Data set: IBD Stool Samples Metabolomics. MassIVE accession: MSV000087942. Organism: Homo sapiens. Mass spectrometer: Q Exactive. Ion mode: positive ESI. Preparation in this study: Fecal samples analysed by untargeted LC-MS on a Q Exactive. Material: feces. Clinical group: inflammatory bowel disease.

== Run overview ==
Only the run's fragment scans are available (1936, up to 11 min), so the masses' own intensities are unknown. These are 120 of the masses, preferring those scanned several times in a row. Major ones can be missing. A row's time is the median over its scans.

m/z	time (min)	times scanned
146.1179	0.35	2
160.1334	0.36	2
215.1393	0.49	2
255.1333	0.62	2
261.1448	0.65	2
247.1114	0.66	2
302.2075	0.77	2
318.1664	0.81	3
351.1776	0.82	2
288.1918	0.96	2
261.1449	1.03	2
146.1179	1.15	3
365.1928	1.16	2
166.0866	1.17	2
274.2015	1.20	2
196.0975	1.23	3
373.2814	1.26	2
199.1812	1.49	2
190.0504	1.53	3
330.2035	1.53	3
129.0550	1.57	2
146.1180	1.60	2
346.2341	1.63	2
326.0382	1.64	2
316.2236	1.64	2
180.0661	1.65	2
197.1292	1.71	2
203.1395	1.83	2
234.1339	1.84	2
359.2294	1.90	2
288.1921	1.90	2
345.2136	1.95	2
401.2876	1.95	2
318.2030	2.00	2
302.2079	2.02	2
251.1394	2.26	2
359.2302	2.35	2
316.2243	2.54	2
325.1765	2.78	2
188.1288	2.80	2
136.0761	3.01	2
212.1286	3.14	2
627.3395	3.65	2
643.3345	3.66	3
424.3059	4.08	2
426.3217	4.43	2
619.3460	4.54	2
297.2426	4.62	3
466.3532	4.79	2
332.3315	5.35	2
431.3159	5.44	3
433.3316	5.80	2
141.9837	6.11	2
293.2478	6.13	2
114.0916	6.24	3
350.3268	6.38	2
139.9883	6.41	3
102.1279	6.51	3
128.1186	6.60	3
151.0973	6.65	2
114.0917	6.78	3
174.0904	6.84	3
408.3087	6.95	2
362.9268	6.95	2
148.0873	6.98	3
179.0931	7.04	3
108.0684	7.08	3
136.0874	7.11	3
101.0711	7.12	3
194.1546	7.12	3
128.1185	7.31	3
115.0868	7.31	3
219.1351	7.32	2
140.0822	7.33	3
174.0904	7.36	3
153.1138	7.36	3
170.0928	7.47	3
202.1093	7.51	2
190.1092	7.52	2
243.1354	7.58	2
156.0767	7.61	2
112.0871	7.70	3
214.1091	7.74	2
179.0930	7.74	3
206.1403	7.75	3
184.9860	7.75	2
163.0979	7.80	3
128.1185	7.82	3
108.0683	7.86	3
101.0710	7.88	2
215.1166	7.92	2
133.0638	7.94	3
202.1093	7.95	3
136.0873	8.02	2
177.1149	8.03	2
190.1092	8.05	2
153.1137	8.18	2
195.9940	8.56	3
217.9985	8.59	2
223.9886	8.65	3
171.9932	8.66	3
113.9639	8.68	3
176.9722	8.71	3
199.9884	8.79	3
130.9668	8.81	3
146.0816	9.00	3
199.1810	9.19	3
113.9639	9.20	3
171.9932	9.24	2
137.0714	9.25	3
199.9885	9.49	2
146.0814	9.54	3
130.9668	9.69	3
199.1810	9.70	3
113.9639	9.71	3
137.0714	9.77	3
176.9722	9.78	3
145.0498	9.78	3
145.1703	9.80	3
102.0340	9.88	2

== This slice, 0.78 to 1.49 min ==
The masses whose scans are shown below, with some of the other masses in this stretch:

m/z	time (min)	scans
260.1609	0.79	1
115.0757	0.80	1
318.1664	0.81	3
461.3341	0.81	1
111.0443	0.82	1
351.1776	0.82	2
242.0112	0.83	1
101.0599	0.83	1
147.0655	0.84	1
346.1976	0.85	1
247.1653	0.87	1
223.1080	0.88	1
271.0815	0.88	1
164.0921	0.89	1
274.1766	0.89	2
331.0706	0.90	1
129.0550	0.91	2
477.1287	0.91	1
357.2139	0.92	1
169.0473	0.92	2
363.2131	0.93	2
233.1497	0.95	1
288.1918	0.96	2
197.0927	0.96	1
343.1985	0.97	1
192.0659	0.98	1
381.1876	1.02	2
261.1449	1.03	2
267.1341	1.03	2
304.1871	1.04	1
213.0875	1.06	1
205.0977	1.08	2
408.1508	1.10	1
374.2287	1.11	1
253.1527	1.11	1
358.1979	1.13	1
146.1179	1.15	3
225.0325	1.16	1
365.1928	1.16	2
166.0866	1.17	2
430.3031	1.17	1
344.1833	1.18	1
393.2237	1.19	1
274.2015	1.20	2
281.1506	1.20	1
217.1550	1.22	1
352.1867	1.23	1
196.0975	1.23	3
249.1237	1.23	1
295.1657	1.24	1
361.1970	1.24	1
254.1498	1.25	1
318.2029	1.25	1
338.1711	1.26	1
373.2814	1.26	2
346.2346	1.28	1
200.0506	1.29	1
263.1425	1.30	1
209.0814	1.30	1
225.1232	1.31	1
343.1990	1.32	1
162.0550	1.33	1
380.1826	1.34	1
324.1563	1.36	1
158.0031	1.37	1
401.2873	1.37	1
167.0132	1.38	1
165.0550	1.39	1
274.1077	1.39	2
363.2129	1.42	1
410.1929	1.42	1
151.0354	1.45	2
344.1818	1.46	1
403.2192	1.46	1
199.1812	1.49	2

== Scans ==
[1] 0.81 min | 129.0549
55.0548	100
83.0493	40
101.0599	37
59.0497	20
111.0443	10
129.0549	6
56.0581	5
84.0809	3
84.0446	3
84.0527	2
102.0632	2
The ion is C6H9O3+. (p = 1.00). Class: Lactones.
Peaks: m/z 55.0548 C4H7+ loss of C2H2O3; m/z 59.0497 C3H7O+ loss of C3H2O2; m/z 83.0493 C5H7O+ loss of CH2O2; m/z 101.0599 C5H9O2+ loss of CO; m/z 111.0443 C6H7O2+ loss of H2O; m/z 129.0549 C6H9O3+ precursor

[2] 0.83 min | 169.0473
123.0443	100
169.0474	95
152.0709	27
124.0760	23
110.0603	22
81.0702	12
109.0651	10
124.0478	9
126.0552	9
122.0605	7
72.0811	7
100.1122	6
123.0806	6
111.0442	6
Tentative composition C6H10NaO4+.

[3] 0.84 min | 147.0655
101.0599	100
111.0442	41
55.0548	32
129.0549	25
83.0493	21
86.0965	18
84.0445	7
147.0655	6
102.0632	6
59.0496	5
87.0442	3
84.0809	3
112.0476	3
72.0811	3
adipic acid, C6H10O4, [M+H]+, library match (level 2). SMILES O=C(O)CCCCC(=O)O No standard was run, so an isomer is possible.
Peaks: m/z 55.0548 C4H7+ loss of C2H4O4; m/z 59.0496 C3H7O+ loss of C3H4O3; m/z 83.0493 C5H7O+ loss of CH2O2 + H2O; m/z 101.0599 C5H9O2+ loss of CH2O2; m/z 111.0442 C6H7O2+ loss of 2 H2O; m/z 129.0549 C6H9O3+ loss of H2O; m/z 147.0655 C6H11O4+ precursor

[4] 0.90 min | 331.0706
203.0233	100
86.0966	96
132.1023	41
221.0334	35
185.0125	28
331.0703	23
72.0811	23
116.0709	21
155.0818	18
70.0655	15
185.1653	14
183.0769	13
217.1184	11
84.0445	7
Mass differences fit C6H10O4 to 185.0125. Small ions: 155.0818 C7H11N2O2+, 116.0709 C5H10NO2+, 86.0966 C5H12N+, 84.0445 C4H6NO+, 72.0811 C4H10N+, 70.0655 C4H8N+. Often a marker: 86.0966 (leucine or isoleucine immonium); isomers are possible. Formula candidates: C11H15N4O6S+, score 0.12. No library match.

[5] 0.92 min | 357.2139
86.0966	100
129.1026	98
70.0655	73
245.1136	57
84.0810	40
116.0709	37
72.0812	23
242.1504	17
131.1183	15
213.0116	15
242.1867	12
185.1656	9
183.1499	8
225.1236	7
Ion C16H29N4O5+, likely [M+H]+ of C16H28N4O5; structure open. (p = 0.94).
Peaks: m/z 70.0655 C4H8N+; m/z 72.0812 C4H10N+; m/z 84.0810 C5H10N+; m/z 86.0966 C5H12N+; m/z 116.0709 C5H10NO2+; m/z 129.1026 C6H13N2O+; m/z 131.1183 C6H15N2O+; m/z 183.1499 C10H19N2O+; m/z 185.1656 C10H21N2O+; m/z 225.1236 C11H17N2O3+; m/z 242.1504 C11H20N3O3+; m/z 242.1867 C12H24N3O2+; m/z 245.1136 C10H17N2O5+

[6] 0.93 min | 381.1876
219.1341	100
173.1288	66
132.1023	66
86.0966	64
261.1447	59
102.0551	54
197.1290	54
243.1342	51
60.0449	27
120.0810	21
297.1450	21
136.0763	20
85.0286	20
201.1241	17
Ion C15H29N2O9+, likely [M+H]+ of C15H28N2O9; structure open. (p = 0.99). Class: Carboxylic acids and derivatives.
Peaks: m/z 60.0449 C2H6NO+; m/z 85.0286 C4H5O2+; m/z 86.0966 C5H12N+; m/z 102.0551 C4H8NO2+; m/z 120.0810 C8H10N+; m/z 132.1023 C6H14NO2+; m/z 136.0763 C8H10NO+; m/z 173.1288 C8H17N2O2+; m/z 197.1290 C10H17N2O2+; m/z 201.1241 C9H17N2O3+; m/z 219.1341 C9H19N2O4+; m/z 243.1342 C11H19N2O4+; m/z 261.1447 C11H21N2O5+; m/z 297.1450 C14H21N2O5+

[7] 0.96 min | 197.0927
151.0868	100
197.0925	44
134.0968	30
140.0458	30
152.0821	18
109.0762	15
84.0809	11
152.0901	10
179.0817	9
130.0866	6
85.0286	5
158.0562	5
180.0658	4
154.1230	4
The ion is C9H13N2O3+. (p = 0.98).
Peaks: m/z 84.0809 C5H10N+; m/z 85.0286 C4H5O2+; m/z 109.0762 C6H9N2+ loss of C3H4O3; m/z 130.0866 C6H12NO2+ loss of C3HNO; m/z 151.0868 C8H11N2O+ loss of CH2O2; m/z 179.0817 C9H11N2O2+ loss of H2O; m/z 197.0925 C9H13N2O3+ precursor

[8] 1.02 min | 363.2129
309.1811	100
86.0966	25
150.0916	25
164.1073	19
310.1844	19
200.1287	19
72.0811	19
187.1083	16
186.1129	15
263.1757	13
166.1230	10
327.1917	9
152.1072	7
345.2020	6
Ion C16H31N2O7+, likely [M+H]+ of C16H30N2O7; structure open. (p = 0.84).
Peaks: m/z 72.0811 C4H10N+; m/z 86.0966 C5H12N+; m/z 150.0916 C9H12NO+; m/z 152.1072 C9H14NO+; m/z 164.1073 C10H14NO+; m/z 166.1230 C10H16NO+; m/z 186.1129 C9H16NO3+; m/z 187.1083 C8H15N2O3+; m/z 200.1287 C10H18NO3+; m/z 263.1757 C15H23N2O2+; m/z 309.1811 C16H25N2O4+ loss of 3 H2O; m/z 327.1917 C16H27N2O5+ loss of 2 H2O; m/z 345.2020 C16H29N2O6+ loss of H2O

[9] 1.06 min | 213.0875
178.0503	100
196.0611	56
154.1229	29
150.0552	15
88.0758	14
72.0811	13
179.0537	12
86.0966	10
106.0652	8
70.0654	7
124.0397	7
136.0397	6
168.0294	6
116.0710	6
The ion is C9H13N2O4+. (p = 1.00).
Peaks: m/z 70.0654 C4H8N+; m/z 72.0811 C4H10N+; m/z 88.0758 C4H10NO+; m/z 106.0652 C7H8N+; m/z 116.0710 C5H10NO2+ loss of C4H3NO2; m/z 124.0397 C6H6NO2+ loss of C3H7NO2; m/z 136.0397 C7H6NO2+ loss of C2H7NO2; m/z 150.0552 C8H8NO2+ loss of CH5NO2; m/z 168.0294 C7H6NO4+ loss of C2H7N; m/z 178.0503 C9H8NO3+ loss of H2O + NH3; m/z 196.0611 C9H10NO4+ loss of NH3

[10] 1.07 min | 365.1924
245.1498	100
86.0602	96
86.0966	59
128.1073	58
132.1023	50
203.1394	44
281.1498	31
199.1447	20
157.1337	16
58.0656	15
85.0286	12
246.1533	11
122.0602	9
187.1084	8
Ion C15H29N2O8+, likely [M+H]+ of C15H28N2O8; structure open. (p = 0.95). Class: Carboxylic acids and derivatives.
Peaks: m/z 58.0656 C3H8N+; m/z 85.0286 C4H5O2+; m/z 86.0602 C4H8NO+; m/z 86.0966 C5H12N+; m/z 122.0602 C7H8NO+; m/z 128.1073 C7H14NO+; m/z 132.1023 C6H14NO2+; m/z 157.1337 C8H17N2O+; m/z 187.1084 C8H15N2O3+; m/z 199.1447 C10H19N2O2+; m/z 203.1394 C9H19N2O3+; m/z 245.1498 C11H21N2O4+; m/z 281.1498 C14H21N2O4+

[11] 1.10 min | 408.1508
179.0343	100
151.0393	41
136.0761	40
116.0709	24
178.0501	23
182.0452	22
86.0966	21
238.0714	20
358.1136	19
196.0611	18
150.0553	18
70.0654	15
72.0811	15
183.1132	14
The ion is C16H26NO11+. (p = 0.98). Class: Organooxygen compounds.
Peaks: m/z 70.0654 C4H8N+; m/z 72.0811 C4H10N+; m/z 86.0966 C5H12N+; m/z 116.0709 C5H10NO2+; m/z 136.0761 C8H10NO+; m/z 150.0553 C8H8NO2+; m/z 151.0393 C8H7O3+; m/z 178.0501 C9H8NO3+; m/z 179.0343 C9H7O4+; m/z 182.0452 C8H8NO4+; m/z 196.0611 C9H10NO4+; m/z 358.1136 C15H20NO9+

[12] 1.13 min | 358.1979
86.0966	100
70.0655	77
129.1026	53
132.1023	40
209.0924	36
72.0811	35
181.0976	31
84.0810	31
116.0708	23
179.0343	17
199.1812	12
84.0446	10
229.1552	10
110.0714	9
Ion C16H28N3O6+, likely [M+H]+ of C16H27N3O6; structure open. (p = 0.96). Class: Carboxylic acids and derivatives.
Peaks: m/z 70.0655 C4H8N+; m/z 72.0811 C4H10N+; m/z 84.0446 C4H6NO+; m/z 84.0810 C5H10N+; m/z 86.0966 C5H12N+; m/z 110.0714 C5H8N3+; m/z 116.0708 C5H10NO2+; m/z 129.1026 C6H13N2O+; m/z 132.1023 C6H14NO2+; m/z 179.0343 C9H7O4+; m/z 181.0976 C9H13N2O2+; m/z 199.1812 C11H23N2O+; m/z 209.0924 C10H13N2O3+; m/z 229.1552 C11H21N2O3+
Possible structures for C16H27N3O6 [M+H]+ (probability): Pro-Glu-Ile, CCC(C)C(NC(=O)C(CCC(=O)O)NC(=O)C1CCCN1)C(=O)O 0.12; Glu-Ile-Pro, CCC(C)C(NC(=O)C(N)CCC(=O)O)C(=O)N1CCCC1C(=O)O 0.03; other 0.85

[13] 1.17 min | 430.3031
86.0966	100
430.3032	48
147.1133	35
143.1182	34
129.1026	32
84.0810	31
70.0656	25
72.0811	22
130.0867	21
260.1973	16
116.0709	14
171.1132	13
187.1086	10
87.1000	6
Ion C20H40N5O5+, likely [M+H]+ of C20H39N5O5; structure open. (p = 0.96). Class: Polypeptides.
Peaks: m/z 70.0656 C4H8N+; m/z 72.0811 C4H10N+; m/z 84.0810 C5H10N+; m/z 86.0966 C5H12N+; m/z 116.0709 C5H10NO2+; m/z 129.1026 C6H13N2O+; m/z 130.0867 C6H12NO2+; m/z 143.1182 C7H15N2O+; m/z 147.1133 C6H15N2O2+; m/z 171.1132 C8H15N2O2+; m/z 187.1086 C8H15N2O3+; m/z 260.1973 C12H26N3O3+; m/z 430.3032 C20H40N5O5+ precursor

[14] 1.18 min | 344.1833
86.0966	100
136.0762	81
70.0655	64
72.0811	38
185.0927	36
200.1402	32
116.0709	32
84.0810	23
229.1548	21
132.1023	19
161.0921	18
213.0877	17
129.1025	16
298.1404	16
Ion C15H26N3O6+, likely [M+H]+ of C15H25N3O6; structure open. (p = 0.94).
Peaks: m/z 70.0655 C4H8N+; m/z 72.0811 C4H10N+; m/z 84.0810 C5H10N+; m/z 86.0966 C5H12N+; m/z 116.0709 C5H10NO2+; m/z 129.1025 C6H13N2O+; m/z 132.1023 C6H14NO2+; m/z 136.0762 C8H10NO+; m/z 161.0921 C6H13N2O3+; m/z 185.0927 C8H13N2O3+; m/z 200.1402 C9H18N3O2+; m/z 213.0877 C9H13N2O4+; m/z 229.1548 C11H21N2O3+; m/z 298.1404 C13H20N3O5+ loss of C2H6O

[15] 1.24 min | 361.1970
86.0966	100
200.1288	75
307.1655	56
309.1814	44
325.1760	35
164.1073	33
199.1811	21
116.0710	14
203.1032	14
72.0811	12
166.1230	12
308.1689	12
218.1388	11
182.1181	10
Ion C16H29N2O7+, likely [M+H]+ of C16H28N2O7; structure open. (p = 0.87). Class: Carboxylic acids and derivatives.
Peaks: m/z 72.0811 C4H10N+; m/z 86.0966 C5H12N+; m/z 116.0710 C5H10NO2+; m/z 164.1073 C10H14NO+; m/z 166.1230 C10H16NO+; m/z 182.1181 C10H16NO2+; m/z 199.1811 C11H23N2O+; m/z 200.1288 C10H18NO3+; m/z 203.1032 C8H15N2O4+; m/z 218.1388 C10H20NO4+; m/z 307.1655 C16H23N2O4+ loss of 3 H2O; m/z 325.1760 C16H25N2O5+ loss of 2 H2O

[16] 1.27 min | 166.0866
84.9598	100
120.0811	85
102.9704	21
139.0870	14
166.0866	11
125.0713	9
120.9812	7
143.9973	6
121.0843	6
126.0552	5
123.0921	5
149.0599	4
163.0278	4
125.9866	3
The ion is C9H12NO2+. Much of the strong signal is not assigned to this ion.

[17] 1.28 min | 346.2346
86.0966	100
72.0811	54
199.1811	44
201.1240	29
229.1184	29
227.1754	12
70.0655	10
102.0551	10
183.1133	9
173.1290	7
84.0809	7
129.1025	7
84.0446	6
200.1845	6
[M+H]+ of C16H31N3O5; a weak lead is Leu-Thr-Ile, CCC(C)C(NC(=O)C(NC(=O)C(N)CC(C)C)C(C)O)C(=O)O or something close to it. (p = 0.51). Class: Polypeptides.
Peaks: m/z 70.0655 C4H8N+; m/z 72.0811 C4H10N+; m/z 84.0446 C4H6NO+; m/z 84.0809 C5H10N+; m/z 86.0966 C5H12N+; m/z 102.0551 C4H8NO2+; m/z 129.1025 C6H13N2O+; m/z 173.1290 C8H17N2O2+; m/z 183.1133 C9H15N2O2+; m/z 199.1811 C11H23N2O+; m/z 201.1240 C9H17N2O3+; m/z 227.1754 C12H23N2O2+; m/z 229.1184 C10H17N2O4+

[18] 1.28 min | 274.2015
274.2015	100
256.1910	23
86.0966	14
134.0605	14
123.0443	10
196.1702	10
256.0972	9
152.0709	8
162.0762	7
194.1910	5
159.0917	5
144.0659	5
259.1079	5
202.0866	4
Tentative composition C14H28NO4+. (p = 0.80).
Peaks: m/z 86.0966 C5H12N+; m/z 123.0443 C7H7O2+; m/z 134.0605 C8H8NO+; m/z 144.0659 C6H10NO3+; m/z 162.0762 C6H12NO4+; m/z 194.1910 C13H24N+ loss of CH4O4; m/z 196.1702 C12H22NO+ loss of C2H6O3; m/z 256.1910 C14H26NO3+ loss of H2O; m/z 274.2015 C14H28NO4+ precursor

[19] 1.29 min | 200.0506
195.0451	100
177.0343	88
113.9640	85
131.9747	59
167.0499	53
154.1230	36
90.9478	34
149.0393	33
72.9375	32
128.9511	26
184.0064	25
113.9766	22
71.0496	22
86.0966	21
Small ions: 71.0496 C4H7O+. No confident formula. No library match.

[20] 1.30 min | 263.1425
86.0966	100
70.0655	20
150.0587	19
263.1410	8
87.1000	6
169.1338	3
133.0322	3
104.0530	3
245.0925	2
Ion C11H23N2O3S+, likely [M+H]+ of C11H22N2O3S; structure open. (p = 0.93). Class: Carboxylic acids and derivatives.
Peaks: m/z 70.0655 C4H8N+; m/z 86.0966 C5H12N+; m/z 150.0587 C5H12NO2S+; m/z 263.1410 C11H23N2O3S+ precursor
Possible structures for C11H22N2O3S [M+H]+ (probability): Leu-met, CSCCC(NC(=O)C(N)CC(C)C)C(=O)O 0.17; H-Ile-Met-OH, CCC(C)C(N)C(=O)NC(CCSC)C(=O)O 0.07; other 0.76

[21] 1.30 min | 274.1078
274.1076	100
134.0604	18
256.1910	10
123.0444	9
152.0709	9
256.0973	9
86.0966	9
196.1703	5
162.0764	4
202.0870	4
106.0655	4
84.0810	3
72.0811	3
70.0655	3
The ion is C15H16NO4+. Possibly formed in the source. (p = 0.98).
Peaks: m/z 70.0655 C4H8N+; m/z 72.0811 C4H10N+; m/z 84.0810 C5H10N+; m/z 106.0655 C7H8N+; m/z 123.0444 C7H7O2+; m/z 134.0604 C8H8NO+; m/z 152.0709 C8H10NO2+; m/z 202.0870 C12H12NO2+ loss of C3H4O2; m/z 256.0973 C15H14NO3+ loss of H2O; m/z 274.1076 C15H16NO4+ precursor

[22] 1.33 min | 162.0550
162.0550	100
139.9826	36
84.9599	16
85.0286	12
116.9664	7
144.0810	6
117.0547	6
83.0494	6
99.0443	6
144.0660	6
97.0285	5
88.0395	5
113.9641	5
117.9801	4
Tentative composition C9H8NO2+.

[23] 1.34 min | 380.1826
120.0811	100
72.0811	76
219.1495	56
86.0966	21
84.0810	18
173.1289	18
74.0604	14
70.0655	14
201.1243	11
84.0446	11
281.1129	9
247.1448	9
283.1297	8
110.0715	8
Likely Val-Phe-Asp, CC(C)C(N)C(=O)NC(Cc1ccccc1)C(=O)NC(CC(=O)O)C(=O)O or a close isomer (C18H25N3O6, [M+H]+). (p = 0.70). Class: Polypeptides.
Peaks: m/z 70.0655 C4H8N+; m/z 72.0811 C4H10N+; m/z 74.0604 C3H8NO+; m/z 84.0446 C4H6NO+; m/z 84.0810 C5H10N+; m/z 86.0966 C5H12N+; m/z 110.0715 C5H8N3+; m/z 120.0811 C8H10N+; m/z 173.1289 C8H17N2O2+; m/z 201.1243 C9H17N2O3+; m/z 219.1495 C13H19N2O+; m/z 247.1448 C14H19N2O2+; m/z 281.1129 C13H17N2O5+ loss of C5H9NO; m/z 283.1297 C13H19N2O5+ loss of C5H7NO

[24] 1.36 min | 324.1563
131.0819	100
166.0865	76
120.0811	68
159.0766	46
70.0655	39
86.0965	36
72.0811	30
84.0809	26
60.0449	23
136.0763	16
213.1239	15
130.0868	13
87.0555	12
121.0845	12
[M+H]+ of C15H21N3O5; a weak lead is Ser-Ala-Phe, CC(NC(=O)C(N)CO)C(=O)NC(Cc1ccccc1)C(=O)O or something close to it. (p = 0.63). Class: Polypeptides.
Peaks: m/z 60.0449 C2H6NO+; m/z 70.0655 C4H8N+; m/z 72.0811 C4H10N+; m/z 84.0809 C5H10N+; m/z 86.0965 C5H12N+; m/z 87.0555 C3H7N2O+; m/z 120.0811 C8H10N+; m/z 130.0868 C6H12NO2+; m/z 131.0819 C5H11N2O2+; m/z 136.0763 C8H10NO+; m/z 159.0766 C6H11N2O3+; m/z 166.0865 C9H12NO2+; m/z 213.1239 C10H17N2O3+

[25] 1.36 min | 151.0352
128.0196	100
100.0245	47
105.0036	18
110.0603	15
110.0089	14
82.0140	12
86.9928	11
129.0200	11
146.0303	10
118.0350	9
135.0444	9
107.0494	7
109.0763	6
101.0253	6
Reads as magnesium adduct ion (MgC5H7N2O2+). (p = 0.79)

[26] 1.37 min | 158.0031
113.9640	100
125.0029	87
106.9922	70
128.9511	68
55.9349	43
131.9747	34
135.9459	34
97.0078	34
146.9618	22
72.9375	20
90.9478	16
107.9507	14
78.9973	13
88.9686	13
Likely inorganic or metal-containing ion. A better scan would help confirm this. (p = 0.78)

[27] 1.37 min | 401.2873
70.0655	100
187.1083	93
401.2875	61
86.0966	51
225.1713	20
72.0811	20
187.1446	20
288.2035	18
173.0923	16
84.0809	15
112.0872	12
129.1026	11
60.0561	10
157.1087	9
Ion C18H37N6O4+, likely [M+H]+ of C18H36N6O4; structure open. (p = 0.97).
Peaks: m/z 70.0655 C4H8N+; m/z 72.0811 C4H10N+; m/z 84.0809 C5H10N+; m/z 86.0966 C5H12N+; m/z 112.0872 C5H10N3+; m/z 129.1026 C6H13N2O+; m/z 157.1087 C6H13N4O+; m/z 173.0923 C7H13N2O3+; m/z 187.1083 C8H15N2O3+; m/z 187.1446 C9H19N2O2+; m/z 225.1713 C11H21N4O+; m/z 288.2035 C12H26N5O3+; m/z 401.2875 C18H37N6O4+ precursor

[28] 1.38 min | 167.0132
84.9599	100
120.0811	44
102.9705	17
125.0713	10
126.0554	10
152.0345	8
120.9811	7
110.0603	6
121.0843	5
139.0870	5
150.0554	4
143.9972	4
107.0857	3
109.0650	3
Reads as calcium adduct ion (CaC5H7N2O2+). (p = 0.86)

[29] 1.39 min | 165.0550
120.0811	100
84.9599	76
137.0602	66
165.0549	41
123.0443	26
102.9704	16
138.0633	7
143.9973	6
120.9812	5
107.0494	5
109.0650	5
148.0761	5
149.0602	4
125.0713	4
Mass differences fit CO to 137.0602, C2H2O to 123.0443. Small ions: 137.0602 C8H9O2+, 123.0443 C7H7O2+, 107.0494 C7H7O+. No confident formula. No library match.

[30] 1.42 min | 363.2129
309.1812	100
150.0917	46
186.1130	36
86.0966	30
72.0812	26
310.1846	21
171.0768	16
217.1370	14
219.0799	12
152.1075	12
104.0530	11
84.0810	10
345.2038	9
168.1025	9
Ion C16H31N2O7+, likely [M+H]+ of C16H30N2O7; structure open. (p = 0.90). Class: Carboxylic acids and derivatives.
Peaks: m/z 72.0812 C4H10N+; m/z 84.0810 C5H10N+; m/z 86.0966 C5H12N+; m/z 150.0917 C9H12NO+; m/z 152.1075 C9H14NO+; m/z 168.1025 C9H14NO2+; m/z 171.0768 C7H11N2O3+; m/z 186.1130 C9H16NO3+; m/z 309.1812 C16H25N2O4+ loss of 3 H2O; m/z 345.2038 C16H29N2O6+ loss of H2O

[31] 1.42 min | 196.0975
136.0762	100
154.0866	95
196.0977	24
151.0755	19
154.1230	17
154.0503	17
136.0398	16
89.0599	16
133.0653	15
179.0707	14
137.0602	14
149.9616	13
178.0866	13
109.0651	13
Ion C10H14NO3+, likely [M+H]+ of C10H13NO3; structure open. (p = 0.74).
Peaks: m/z 89.0599 C4H9O2+; m/z 109.0651 C7H9O+ loss of C3H5NO2; m/z 133.0653 C9H9O+ loss of CH5NO2; m/z 136.0398 C7H6NO2+ loss of C3H8O; m/z 136.0762 C8H10NO+ loss of C2H4O2; m/z 137.0602 C8H9O2+ loss of C2H5NO; m/z 151.0755 C9H11O2+ loss of CH3NO; m/z 154.0503 C7H8NO3+ loss of C3H6; m/z 154.0866 C8H12NO2+ loss of C2H2O; m/z 178.0866 C10H12NO2+ loss of H2O; m/z 179.0707 C10H11O3+ loss of NH3; m/z 196.0977 C10H14NO3+ precursor

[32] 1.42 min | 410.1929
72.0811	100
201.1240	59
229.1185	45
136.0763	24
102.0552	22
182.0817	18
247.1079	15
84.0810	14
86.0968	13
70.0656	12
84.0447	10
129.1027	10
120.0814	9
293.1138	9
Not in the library, but it fragments like Glu-Val-Phe (CC(C)C(NC(=O)C(N)CCC(=O)O)C(=O)NC(Cc1ccccc1)C(=O)O) offset by +15.9949 = +O. So [M+H]+ of C19H27N3O7. The formula is firmer than the structure.
Peaks: m/z 70.0656 C4H8N+; m/z 72.0811 C4H10N+; m/z 84.0447 C4H6NO+; m/z 84.0810 C5H10N+; m/z 86.0968 C5H12N+; m/z 102.0552 C4H8NO2+; m/z 120.0814 C8H10N+; m/z 129.1027 C6H13N2O+; m/z 136.0763 C8H10NO+; m/z 182.0817 C9H12NO3+; m/z 201.1240 C9H17N2O3+; m/z 229.1185 C10H17N2O4+

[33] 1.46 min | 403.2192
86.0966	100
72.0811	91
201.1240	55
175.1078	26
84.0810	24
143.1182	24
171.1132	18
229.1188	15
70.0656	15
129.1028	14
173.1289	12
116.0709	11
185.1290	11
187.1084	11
Ion C17H31N4O7+, likely [M+H]+ of C17H30N4O7; structure open. (p = 0.95). Class: Polypeptides.
Peaks: m/z 70.0656 C4H8N+; m/z 72.0811 C4H10N+; m/z 84.0810 C5H10N+; m/z 86.0966 C5H12N+; m/z 116.0709 C5H10NO2+; m/z 129.1028 C6H13N2O+; m/z 143.1182 C7H15N2O+; m/z 171.1132 C8H15N2O2+; m/z 173.1289 C8H17N2O2+; m/z 175.1078 C7H15N2O3+; m/z 185.1290 C9H17N2O2+; m/z 187.1084 C8H15N2O3+; m/z 201.1240 C9H17N2O3+; m/z 229.1188 C10H17N2O4+

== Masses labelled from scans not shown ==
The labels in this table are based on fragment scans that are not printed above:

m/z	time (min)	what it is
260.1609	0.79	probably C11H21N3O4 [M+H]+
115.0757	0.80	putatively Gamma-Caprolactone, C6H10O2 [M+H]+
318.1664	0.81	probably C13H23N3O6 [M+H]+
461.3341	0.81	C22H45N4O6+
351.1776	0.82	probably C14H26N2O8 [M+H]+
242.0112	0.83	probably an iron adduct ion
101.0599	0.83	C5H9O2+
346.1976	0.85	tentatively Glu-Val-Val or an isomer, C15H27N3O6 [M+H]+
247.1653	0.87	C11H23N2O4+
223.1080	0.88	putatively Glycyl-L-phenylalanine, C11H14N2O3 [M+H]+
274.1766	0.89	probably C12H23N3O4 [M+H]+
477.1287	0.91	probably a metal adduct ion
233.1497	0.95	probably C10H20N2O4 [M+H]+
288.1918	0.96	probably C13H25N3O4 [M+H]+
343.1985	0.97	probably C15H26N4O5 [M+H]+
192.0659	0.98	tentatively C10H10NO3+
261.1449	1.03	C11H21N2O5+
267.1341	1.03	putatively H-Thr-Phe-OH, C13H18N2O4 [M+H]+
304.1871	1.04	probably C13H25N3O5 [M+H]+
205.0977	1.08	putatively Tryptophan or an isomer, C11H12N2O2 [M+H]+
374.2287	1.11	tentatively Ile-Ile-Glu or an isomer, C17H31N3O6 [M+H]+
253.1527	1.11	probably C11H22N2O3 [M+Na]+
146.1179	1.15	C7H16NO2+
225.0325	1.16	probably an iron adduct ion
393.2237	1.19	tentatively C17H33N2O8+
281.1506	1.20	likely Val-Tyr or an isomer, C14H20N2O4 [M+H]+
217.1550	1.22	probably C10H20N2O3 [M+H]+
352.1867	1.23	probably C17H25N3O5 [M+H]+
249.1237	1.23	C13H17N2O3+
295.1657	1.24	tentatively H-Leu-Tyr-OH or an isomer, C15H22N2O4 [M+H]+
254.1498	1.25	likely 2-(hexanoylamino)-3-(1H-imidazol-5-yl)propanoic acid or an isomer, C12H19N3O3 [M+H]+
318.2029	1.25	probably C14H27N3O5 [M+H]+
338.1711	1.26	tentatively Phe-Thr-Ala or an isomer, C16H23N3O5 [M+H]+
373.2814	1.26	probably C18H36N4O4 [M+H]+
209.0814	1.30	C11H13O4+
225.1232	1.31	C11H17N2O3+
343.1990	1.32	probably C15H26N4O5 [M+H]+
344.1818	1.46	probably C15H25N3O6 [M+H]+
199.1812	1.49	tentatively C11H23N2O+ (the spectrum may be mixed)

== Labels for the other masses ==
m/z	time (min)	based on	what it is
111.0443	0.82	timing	probably [M+H-2H2O]+ of the molecule that gives 147.0655 (putatively adipic acid)
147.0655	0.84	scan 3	putatively adipic acid, C6H10O4 [M+H]+
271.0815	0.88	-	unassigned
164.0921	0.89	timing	probably [M+NH4]+ of the molecule that gives 147.0655 (putatively adipic acid)
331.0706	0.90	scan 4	unassigned
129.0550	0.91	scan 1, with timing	probably [M+H-H2O]+ of the molecule that gives 147.0655 (putatively adipic acid)
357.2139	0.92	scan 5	probably C16H28N4O5 [M+H]+
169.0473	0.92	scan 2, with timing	probably [M+Na]+ of the molecule that gives 147.0655 (putatively adipic acid)
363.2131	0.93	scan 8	probably C16H30N2O7 [M+H]+
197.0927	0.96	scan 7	C9H13N2O3+
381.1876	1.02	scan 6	probably C15H28N2O9 [M+H]+
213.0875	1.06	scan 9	C9H13N2O4+
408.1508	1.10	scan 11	C16H26NO11+
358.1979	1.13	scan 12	probably C16H27N3O6 [M+H]+
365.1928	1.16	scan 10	probably C15H28N2O8 [M+H]+
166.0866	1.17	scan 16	probably C9H12NO2+ (the spectrum may be mixed)
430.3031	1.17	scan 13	probably C20H39N5O5 [M+H]+
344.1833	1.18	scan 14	probably C15H25N3O6 [M+H]+
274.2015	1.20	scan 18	tentatively C14H28NO4+
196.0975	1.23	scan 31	probably C10H13NO3 [M+H]+
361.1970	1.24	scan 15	probably C16H28N2O7 [M+H]+
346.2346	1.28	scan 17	tentatively Leu-Thr-Ile or an isomer, C16H31N3O5 [M+H]+
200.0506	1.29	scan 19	unassigned
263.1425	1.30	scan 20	probably C11H22N2O3S [M+H]+
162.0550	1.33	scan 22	tentatively C9H8NO2+
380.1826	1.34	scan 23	likely Val-Phe-Asp or an isomer, C18H25N3O6 [M+H]+
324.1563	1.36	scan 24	tentatively Ser-Ala-Phe or an isomer, C15H21N3O5 [M+H]+
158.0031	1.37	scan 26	probably an inorganic or metal-containing ion
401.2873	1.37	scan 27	probably C18H36N6O4 [M+H]+
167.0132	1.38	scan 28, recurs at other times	probably a calcium adduct ion (perhaps background, or a peak's tail)
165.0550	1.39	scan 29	unassigned
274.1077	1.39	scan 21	C15H16NO4+
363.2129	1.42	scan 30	probably C16H30N2O7 [M+H]+
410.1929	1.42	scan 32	probably C19H27N3O7 [M+H]+
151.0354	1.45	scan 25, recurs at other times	probably a magnesium adduct ion (perhaps background, or a peak's tail)
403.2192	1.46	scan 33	probably C17H30N4O7 [M+H]+

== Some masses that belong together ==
- At 0.84 min, 5 masses probably come from one molecule, putatively adipic acid (C6H10O4): 147.0655 [M+H]+, 169.0473 [M+Na]+, 164.0921 [M+NH4]+, 129.0550 [M+H-H2O]+ and 111.0443 [M+H-2H2O]+.